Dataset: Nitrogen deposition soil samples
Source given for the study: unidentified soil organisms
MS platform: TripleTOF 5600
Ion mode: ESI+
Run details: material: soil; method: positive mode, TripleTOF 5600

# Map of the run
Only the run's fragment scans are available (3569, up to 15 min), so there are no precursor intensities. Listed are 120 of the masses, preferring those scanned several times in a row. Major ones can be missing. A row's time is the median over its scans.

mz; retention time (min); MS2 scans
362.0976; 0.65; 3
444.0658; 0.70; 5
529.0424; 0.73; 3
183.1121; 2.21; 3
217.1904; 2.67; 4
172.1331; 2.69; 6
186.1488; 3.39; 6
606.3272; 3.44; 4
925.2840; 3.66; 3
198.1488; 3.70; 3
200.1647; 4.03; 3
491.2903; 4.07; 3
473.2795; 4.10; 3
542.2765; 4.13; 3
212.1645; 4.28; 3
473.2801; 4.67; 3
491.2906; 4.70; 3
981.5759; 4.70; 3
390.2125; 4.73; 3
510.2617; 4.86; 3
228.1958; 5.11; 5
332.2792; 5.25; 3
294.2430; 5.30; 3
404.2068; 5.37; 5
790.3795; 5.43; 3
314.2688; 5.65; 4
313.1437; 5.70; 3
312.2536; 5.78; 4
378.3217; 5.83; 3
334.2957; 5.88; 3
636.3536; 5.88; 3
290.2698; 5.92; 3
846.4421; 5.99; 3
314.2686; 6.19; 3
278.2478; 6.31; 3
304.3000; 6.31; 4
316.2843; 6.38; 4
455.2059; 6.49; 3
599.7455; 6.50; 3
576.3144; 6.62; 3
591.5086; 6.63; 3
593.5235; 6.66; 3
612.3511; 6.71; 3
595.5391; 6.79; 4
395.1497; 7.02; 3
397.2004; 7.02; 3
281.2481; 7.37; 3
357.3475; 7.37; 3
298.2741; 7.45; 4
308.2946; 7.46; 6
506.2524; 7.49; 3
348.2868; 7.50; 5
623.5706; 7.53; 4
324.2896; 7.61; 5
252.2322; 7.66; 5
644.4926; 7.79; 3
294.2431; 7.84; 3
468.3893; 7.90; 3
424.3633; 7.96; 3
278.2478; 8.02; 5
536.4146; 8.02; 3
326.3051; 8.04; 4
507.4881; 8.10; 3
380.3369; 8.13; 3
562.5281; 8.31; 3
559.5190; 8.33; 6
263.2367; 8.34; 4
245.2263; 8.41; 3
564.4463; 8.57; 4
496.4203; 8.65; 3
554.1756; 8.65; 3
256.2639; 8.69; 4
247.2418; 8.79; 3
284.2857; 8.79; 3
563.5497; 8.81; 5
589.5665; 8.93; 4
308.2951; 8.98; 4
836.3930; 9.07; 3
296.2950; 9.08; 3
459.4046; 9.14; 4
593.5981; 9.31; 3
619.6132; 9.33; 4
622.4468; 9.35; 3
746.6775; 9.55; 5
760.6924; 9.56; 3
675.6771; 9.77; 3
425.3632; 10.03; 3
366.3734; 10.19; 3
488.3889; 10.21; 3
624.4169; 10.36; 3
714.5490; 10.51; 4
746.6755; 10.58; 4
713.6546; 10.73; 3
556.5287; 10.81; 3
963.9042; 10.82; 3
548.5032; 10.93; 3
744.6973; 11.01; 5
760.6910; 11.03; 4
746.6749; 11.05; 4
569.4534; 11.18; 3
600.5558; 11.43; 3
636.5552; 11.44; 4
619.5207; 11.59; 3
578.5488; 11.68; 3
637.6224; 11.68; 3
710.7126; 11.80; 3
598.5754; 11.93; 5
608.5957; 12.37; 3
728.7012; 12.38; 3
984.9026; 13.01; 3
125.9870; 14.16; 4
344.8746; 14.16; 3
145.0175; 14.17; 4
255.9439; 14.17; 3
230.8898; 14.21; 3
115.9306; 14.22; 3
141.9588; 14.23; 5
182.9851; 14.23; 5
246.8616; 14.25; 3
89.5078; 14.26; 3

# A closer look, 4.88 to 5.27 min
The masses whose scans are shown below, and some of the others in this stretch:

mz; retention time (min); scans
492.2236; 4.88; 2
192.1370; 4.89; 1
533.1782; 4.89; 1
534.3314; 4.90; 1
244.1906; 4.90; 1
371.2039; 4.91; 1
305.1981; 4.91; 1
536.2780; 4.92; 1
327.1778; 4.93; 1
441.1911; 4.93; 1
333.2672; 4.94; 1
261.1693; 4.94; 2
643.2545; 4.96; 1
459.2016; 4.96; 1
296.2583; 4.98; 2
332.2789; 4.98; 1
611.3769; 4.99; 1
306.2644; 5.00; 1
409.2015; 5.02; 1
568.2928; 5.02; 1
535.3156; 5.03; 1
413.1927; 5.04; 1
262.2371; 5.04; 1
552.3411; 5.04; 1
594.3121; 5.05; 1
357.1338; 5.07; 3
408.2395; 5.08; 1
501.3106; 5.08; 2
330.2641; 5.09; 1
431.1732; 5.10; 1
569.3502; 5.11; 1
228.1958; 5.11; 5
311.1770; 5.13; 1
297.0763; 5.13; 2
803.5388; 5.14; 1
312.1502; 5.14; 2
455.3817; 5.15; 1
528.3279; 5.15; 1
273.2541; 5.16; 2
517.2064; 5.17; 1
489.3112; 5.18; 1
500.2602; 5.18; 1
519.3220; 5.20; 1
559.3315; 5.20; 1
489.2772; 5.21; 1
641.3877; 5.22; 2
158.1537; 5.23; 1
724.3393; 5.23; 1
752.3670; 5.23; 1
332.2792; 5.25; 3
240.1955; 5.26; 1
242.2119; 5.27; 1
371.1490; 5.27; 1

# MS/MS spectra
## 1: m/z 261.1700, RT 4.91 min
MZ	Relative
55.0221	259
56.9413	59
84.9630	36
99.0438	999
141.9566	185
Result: [M+H]+ of C13H24O5; best candidate, uncertain: 2-[2-(2-butoxyethoxy)ethoxy]ethyl prop-2-enoate, C=CC(=O)OCCOCCOCCOCCCC. Estimated probability 0.64.
Possible structures for C13H24O5 [M+H]+ (probability):
  2-[2-(2-butoxyethoxy)ethoxy]ethyl prop-2-enoate, C=CC(=O)OCCOCCOCCOCCCC, p=0.64
  not listed, p=0.36
Annotated peaks:
  99.0438 = C5H7O2+

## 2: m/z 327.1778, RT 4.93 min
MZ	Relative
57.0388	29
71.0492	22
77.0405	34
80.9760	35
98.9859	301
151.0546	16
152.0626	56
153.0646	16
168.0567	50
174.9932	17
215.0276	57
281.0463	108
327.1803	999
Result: Ion formula probably C15H28NaO6+. Another ion of the same compound would help confirm this.

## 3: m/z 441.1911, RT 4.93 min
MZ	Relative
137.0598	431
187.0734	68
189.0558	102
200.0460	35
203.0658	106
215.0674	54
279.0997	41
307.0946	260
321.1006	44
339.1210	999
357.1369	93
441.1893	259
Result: Likely COc1cc(C2Oc3c(OC)cc(C=CC=O)cc3C2COC(=O)CC(C)C)ccc1O (C25H28O7, [M+H]+). Estimated probability 0.72.
Possible structures for C25H28O7 [M+H]+ (probability):
  COc1cc(C2Oc3c(OC)cc(C=CC=O)cc3C2COC(=O)CC(C)C)ccc1O, p=0.72
  not listed, p=0.28
Annotated peaks:
  441.1893 = precursor
  339.1210 = C20H19O5+ (*CC1c2cc(C=CC=O)cc(OC)c2OC1c1ccc(O)c(OC)c1)
  307.0946 = C19H15O4+
  279.0997 = C18H15O3+
  189.0558 = C11H9O3+
  187.0734 = C12H11O2+
  137.0598 = C8H9O2+

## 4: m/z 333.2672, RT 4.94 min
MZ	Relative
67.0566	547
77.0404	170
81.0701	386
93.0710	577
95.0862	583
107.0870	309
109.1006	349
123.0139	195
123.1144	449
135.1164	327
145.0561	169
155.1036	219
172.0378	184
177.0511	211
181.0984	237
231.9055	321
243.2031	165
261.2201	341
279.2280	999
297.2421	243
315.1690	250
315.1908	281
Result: Small ions: 107.0870 C8H11+, 95.0862 C7H11+, 93.0710 C7H9+, 81.0701 C6H9+. No confident formula. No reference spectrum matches.

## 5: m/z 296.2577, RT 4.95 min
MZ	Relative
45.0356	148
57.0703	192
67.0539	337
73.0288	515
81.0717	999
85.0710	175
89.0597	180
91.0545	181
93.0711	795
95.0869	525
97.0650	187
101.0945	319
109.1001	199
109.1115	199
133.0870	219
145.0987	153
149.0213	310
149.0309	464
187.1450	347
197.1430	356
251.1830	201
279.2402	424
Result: Ion formula probably C18H34NO2+. Much of the strong signal is not assigned to this ion.

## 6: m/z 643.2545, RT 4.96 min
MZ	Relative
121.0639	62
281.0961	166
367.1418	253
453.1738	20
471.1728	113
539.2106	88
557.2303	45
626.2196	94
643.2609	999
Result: Ion formula probably C28H44NaO15+. This scan alone may not settle the call. Estimated probability 0.64.
Possible structures for C28H44O15 [M+Na]+ (probability):
  CC(O)CC(=O)OC(C)CC(=O)OC(C)CC(=O)OC(C)CC(=O)OC(C)CC(=O)OC(C)CC(=O)OC(C)CC(=O)O, p=0.42
  not listed, p=0.58
Annotated peaks:
  643.2609 = precursor
  367.1418 = C18H23O8+

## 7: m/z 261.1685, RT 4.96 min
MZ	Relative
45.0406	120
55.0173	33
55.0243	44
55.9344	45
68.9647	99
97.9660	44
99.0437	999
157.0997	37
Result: Ion formula probably C13H25O5+. This scan alone may not settle the call. Estimated probability 0.75.
Possible structures for C13H24O5 [M+H]+ (probability):
  2-(2-butoxy-2-ethoxyethoxy)ethyl prop-2-enoate, C=CC(=O)OCCOCC(OCC)OCCCC, p=0.09
  2-(4-propoxybutoxymethoxy)ethyl prop-2-enoate, C=CC(=O)OCCOCOCCCCOCCC, p=0.03
  not listed, p=0.88
Annotated peaks:
  99.0437 = C5H7O2+

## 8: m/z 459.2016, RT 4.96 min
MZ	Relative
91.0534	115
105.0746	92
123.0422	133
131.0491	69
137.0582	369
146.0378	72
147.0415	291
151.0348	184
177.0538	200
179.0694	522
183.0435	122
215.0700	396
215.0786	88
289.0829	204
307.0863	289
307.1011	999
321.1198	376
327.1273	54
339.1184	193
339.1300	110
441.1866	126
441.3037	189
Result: Ion formula probably C25H31O8+. Another ion of the same compound would help confirm this.

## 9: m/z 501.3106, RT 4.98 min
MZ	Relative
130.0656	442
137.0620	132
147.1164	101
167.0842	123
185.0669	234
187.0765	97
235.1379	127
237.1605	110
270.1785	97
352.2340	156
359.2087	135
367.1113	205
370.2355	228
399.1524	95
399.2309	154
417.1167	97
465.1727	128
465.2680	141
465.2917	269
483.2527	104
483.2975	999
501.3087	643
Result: Precursor loses H2O to 483.2975, 2 H2O to 465.2917. Small ions: 130.0656 C9H8N+. No confident formula. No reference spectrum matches.

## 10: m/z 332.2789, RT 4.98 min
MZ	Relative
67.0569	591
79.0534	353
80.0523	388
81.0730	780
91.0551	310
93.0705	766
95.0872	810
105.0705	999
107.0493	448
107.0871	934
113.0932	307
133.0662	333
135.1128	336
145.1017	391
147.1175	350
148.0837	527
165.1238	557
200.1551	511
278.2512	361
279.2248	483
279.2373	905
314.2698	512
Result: Ion formula probably C18H38NO4+. This scan alone may not settle the call.

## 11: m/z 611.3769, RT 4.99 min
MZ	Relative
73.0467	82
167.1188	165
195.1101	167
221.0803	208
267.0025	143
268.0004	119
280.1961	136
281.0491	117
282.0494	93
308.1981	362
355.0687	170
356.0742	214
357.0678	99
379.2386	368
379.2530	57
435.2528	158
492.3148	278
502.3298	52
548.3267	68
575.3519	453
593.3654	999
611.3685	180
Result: Precursor loses H2O to 593.3654, 2 H2O to 575.3519. No confident formula. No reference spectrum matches.

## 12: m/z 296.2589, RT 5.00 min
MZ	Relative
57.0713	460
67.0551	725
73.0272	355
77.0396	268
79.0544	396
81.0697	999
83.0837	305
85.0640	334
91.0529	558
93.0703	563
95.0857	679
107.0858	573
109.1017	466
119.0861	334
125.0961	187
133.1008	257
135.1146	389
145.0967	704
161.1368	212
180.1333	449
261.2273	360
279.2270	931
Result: Composition C18H34NO2+; not identified further. Estimated probability 1.00.
Annotated peaks:
  133.1008 = C10H13+
  125.0961 = C8H13O+
  119.0861 = C9H11+
  109.1017 = C8H13+
  107.0858 = C8H11+
  95.0857 = C7H11+
  93.0703 = C7H9+
  91.0529 = C7H7+
  85.0640 = C5H9O+
  83.0837 = C6H11+
  81.0697 = C6H9+
  79.0544 = C6H7+
  77.0396 = C6H5+
  73.0272 = C3H5O2+
  67.0551 = C5H7+
  57.0713 = C4H9+

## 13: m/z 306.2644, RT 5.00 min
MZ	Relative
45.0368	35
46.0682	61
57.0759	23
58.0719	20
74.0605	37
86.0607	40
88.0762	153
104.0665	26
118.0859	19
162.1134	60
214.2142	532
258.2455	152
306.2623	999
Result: Ion formula probably C16H36NO4+. Estimated probability 0.89.
Possible structures for C16H35NO4 [M+H]+ (probability):
  3-[decyl(2,3-dihydroxypropyl)amino]propane-1,2-diol, CCCCCCCCCCN(CC(O)CO)CC(O)CO, p=0.09
  CCCCCCCCCC[N+]([O-])(CCO)CCOCCO (in silico), p=0.06
  not listed, p=0.85
Annotated peaks:
  306.2623 = precursor
  214.2142 = C13H28NO+ loss of C3H8O3
  162.1134 = C7H16NO3+
  88.0762 = C4H10NO+
  86.0607 = C4H8NO+
  74.0605 = C3H8NO+

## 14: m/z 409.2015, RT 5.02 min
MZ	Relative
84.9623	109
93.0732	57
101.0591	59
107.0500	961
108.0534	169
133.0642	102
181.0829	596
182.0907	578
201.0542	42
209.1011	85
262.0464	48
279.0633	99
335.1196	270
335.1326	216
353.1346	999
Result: Likely formula C25H28O5 ([M+H]+, ion C25H29O5+). Estimated probability 0.72.
Annotated peaks:
  353.1346 = C21H21O5+ loss of C4H8
  279.0633 = C17H11O4+
  201.0542 = C12H9O3+
  133.0642 = C9H9O+
  107.0500 = C7H7O+
  101.0591 = C5H9O2+

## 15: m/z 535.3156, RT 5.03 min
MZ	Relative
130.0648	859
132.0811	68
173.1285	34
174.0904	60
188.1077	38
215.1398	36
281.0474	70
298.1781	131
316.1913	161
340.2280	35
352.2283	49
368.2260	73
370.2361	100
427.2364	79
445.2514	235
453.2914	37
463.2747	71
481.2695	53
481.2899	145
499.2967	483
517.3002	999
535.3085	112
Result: Ion formula probably C32H43N2O5+. Estimated probability 0.83.
Annotated peaks:
  517.3002 = C32H41N2O4+ loss of H2O
  499.2967 = C32H39N2O3+ loss of 2 H2O
  481.2899 = C30H41O5+ loss of C2H2N2
  481.2695 = C28H37N2O5+ loss of C4H6
  463.2747 = C32H35N2O+
  445.2514 = C28H33N2O3+ loss of C4H10O2
  370.2361 = C23H32NO3+
  352.2283 = C23H30NO2+
  316.1913 = C19H26NO3+
  298.1781 = C19H24NO2+
  174.0904 = C11H12NO+
  132.0811 = C9H10N+
  130.0648 = C9H8N+

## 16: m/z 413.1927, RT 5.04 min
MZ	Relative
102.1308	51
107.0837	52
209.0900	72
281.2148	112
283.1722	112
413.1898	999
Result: Ion formula probably C22H30NaO6+. Another ion of the same compound would help confirm this.

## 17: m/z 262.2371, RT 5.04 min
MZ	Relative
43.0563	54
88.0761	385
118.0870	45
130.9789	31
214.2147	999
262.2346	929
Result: Ion formula probably C14H32NO3+. Estimated probability 0.51.
Annotated peaks:
  262.2346 = precursor
  214.2147 = C13H28NO+ loss of CH4O2
  118.0870 = C5H12NO2+
  88.0761 = C4H10NO+

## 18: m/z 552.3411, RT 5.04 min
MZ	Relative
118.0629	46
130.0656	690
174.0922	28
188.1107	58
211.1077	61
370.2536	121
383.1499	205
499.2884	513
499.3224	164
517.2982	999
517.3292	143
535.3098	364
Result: Ion formula probably C32H46N3O5+. Another ion of the same compound would help confirm this.

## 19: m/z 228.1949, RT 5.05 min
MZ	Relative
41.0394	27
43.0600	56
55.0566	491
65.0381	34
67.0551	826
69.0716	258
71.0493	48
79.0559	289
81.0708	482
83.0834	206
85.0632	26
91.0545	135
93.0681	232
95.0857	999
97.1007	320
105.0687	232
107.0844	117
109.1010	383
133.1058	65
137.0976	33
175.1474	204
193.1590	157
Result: Composition C13H26NO2+; not identified further. Estimated probability 1.00.
Annotated peaks:
  193.1590 = C13H21O+ loss of H2O + NH3
  175.1474 = C13H19+ loss of 2 H2O + NH3
  109.1010 = C8H13+
  107.0844 = C8H11+
  105.0687 = C8H9+
  97.1007 = C7H13+
  95.0857 = C7H11+
  93.0681 = C7H9+
  91.0545 = C7H7+
  81.0708 = C6H9+
  71.0493 = C4H7O+
  67.0551 = C5H7+

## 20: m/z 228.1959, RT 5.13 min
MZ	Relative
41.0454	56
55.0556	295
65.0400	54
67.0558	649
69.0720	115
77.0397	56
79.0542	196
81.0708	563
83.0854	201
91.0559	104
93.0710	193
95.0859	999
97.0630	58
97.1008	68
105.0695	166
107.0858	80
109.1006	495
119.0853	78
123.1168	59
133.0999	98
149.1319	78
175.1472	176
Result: Composition C13H26NO2+; not identified further. Estimated probability 1.00.
Annotated peaks:
  175.1472 = C13H19+ loss of 2 H2O + NH3
  149.1319 = C11H17+
  133.0999 = C10H13+
  123.1168 = C9H15+
  119.0853 = C9H11+
  109.1006 = C8H13+
  107.0858 = C8H11+
  105.0695 = C8H9+
  97.1008 = C7H13+
  97.0630 = C6H9O+
  95.0859 = C7H11+
  93.0710 = C7H9+
  83.0854 = C6H11+
  81.0708 = C6H9+
  79.0542 = C6H7+
  77.0397 = C6H5+
  67.0558 = C5H7+
  65.0400 = C5H5+
  55.0556 = C4H7+

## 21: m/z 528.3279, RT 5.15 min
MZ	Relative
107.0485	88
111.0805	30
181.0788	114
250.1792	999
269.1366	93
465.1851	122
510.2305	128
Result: Formula candidates: C24H51NO9P+ 0.13. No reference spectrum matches.

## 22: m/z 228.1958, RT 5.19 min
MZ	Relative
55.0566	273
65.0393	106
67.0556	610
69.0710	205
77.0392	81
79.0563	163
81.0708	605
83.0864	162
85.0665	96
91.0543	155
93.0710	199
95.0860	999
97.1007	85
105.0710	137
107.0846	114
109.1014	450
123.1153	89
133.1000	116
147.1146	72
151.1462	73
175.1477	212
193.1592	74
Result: Composition C13H26NO2+; not identified further. Estimated probability 1.00.
Annotated peaks:
  193.1592 = C13H21O+ loss of H2O + NH3
  175.1477 = C13H19+ loss of 2 H2O + NH3
  151.1462 = C11H19+ loss of C2H7NO2
  133.1000 = C10H13+
  123.1153 = C9H15+
  109.1014 = C8H13+
  107.0846 = C8H11+
  105.0710 = C8H9+
  97.1007 = C7H13+
  95.0860 = C7H11+
  93.0710 = C7H9+
  91.0543 = C7H7+
  83.0864 = C6H11+
  81.0708 = C6H9+
  77.0392 = C6H5+
  69.0710 = C5H9+
  67.0556 = C5H7+
  65.0393 = C5H5+

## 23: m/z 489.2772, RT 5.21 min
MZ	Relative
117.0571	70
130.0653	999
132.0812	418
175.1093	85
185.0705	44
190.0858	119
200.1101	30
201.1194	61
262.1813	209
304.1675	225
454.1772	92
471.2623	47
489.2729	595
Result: Small ions: 132.0812 C9H10N+, 130.0653 C9H8N+. No confident formula. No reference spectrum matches.

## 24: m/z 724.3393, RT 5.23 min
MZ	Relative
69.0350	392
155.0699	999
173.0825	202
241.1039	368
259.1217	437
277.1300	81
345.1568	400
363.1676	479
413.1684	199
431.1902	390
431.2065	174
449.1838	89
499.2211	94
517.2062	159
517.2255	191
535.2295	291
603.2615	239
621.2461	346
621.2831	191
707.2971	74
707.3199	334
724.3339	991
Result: Composition C32H54NO17+; not identified further. Estimated probability 0.98. Likely class: Carboxylic acids and derivatives.
Annotated peaks:
  724.3339 = precursor
  603.2615 = C28H43O14+
  517.2255 = C24H37O12+
  499.2211 = C24H35O11+
  449.1838 = C16H33O14+
  431.1902 = C20H31O10+
  155.0699 = C8H11O3+
  69.0350 = C4H5O+

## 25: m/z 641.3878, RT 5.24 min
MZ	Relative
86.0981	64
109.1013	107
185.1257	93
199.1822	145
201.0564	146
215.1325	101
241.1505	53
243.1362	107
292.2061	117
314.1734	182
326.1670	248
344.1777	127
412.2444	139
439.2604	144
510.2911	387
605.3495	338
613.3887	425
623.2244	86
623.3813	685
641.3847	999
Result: Precursor loses CO to 613.3887. Small ions: 109.1013 C8H13+. No confident formula. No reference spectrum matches.

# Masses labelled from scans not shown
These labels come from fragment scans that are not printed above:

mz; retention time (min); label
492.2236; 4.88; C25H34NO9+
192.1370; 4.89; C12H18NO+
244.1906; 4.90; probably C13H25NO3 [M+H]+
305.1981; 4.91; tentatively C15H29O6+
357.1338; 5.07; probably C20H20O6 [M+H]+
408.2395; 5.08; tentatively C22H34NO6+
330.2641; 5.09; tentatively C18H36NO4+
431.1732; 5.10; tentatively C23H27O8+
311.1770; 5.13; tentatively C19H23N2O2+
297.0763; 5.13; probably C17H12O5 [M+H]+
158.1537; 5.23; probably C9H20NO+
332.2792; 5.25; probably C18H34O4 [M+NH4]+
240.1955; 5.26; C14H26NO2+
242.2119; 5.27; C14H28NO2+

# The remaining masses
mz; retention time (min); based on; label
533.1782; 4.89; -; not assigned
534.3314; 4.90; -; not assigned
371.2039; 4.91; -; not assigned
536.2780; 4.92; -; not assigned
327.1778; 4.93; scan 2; tentatively C15H28NaO6+
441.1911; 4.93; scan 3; likely COc1cc(C2Oc3c(OC)cc(C=CC=O)cc3C2COC(=O)CC(C)C)ccc1O, C25H28O7 [M+H]+
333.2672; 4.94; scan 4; not assigned
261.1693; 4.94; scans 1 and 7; tentatively 2-[2-(2-butoxyethoxy)ethoxy]ethyl prop-2-enoate, C13H24O5 [M+H]+, usually a lab contaminant
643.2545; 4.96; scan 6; tentatively C28H44NaO15+
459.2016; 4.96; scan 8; tentatively C25H31O8+
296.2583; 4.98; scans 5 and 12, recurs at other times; tentatively C18H34NO2+ (the spectrum may be mixed) (perhaps background, or a peak's tail)
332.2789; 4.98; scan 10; tentatively C18H38NO4+
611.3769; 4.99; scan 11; not assigned
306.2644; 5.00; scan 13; tentatively C16H36NO4+
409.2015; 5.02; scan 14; probably C25H28O5 [M+H]+
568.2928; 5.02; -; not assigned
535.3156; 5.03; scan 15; tentatively C32H43N2O5+
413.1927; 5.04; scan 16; tentatively C22H30NaO6+
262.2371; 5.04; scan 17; tentatively C14H32NO3+
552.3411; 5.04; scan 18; tentatively C32H46N3O5+
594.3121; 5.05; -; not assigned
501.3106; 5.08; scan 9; not assigned
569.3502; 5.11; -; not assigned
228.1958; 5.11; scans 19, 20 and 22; C13H26NO2+
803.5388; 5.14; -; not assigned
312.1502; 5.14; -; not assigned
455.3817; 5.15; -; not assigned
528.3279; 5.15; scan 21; not assigned
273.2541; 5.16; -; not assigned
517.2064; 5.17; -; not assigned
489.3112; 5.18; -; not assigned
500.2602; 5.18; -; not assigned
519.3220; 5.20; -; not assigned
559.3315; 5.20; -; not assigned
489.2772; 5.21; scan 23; not assigned
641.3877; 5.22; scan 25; not assigned
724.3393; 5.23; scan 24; C32H54NO17+
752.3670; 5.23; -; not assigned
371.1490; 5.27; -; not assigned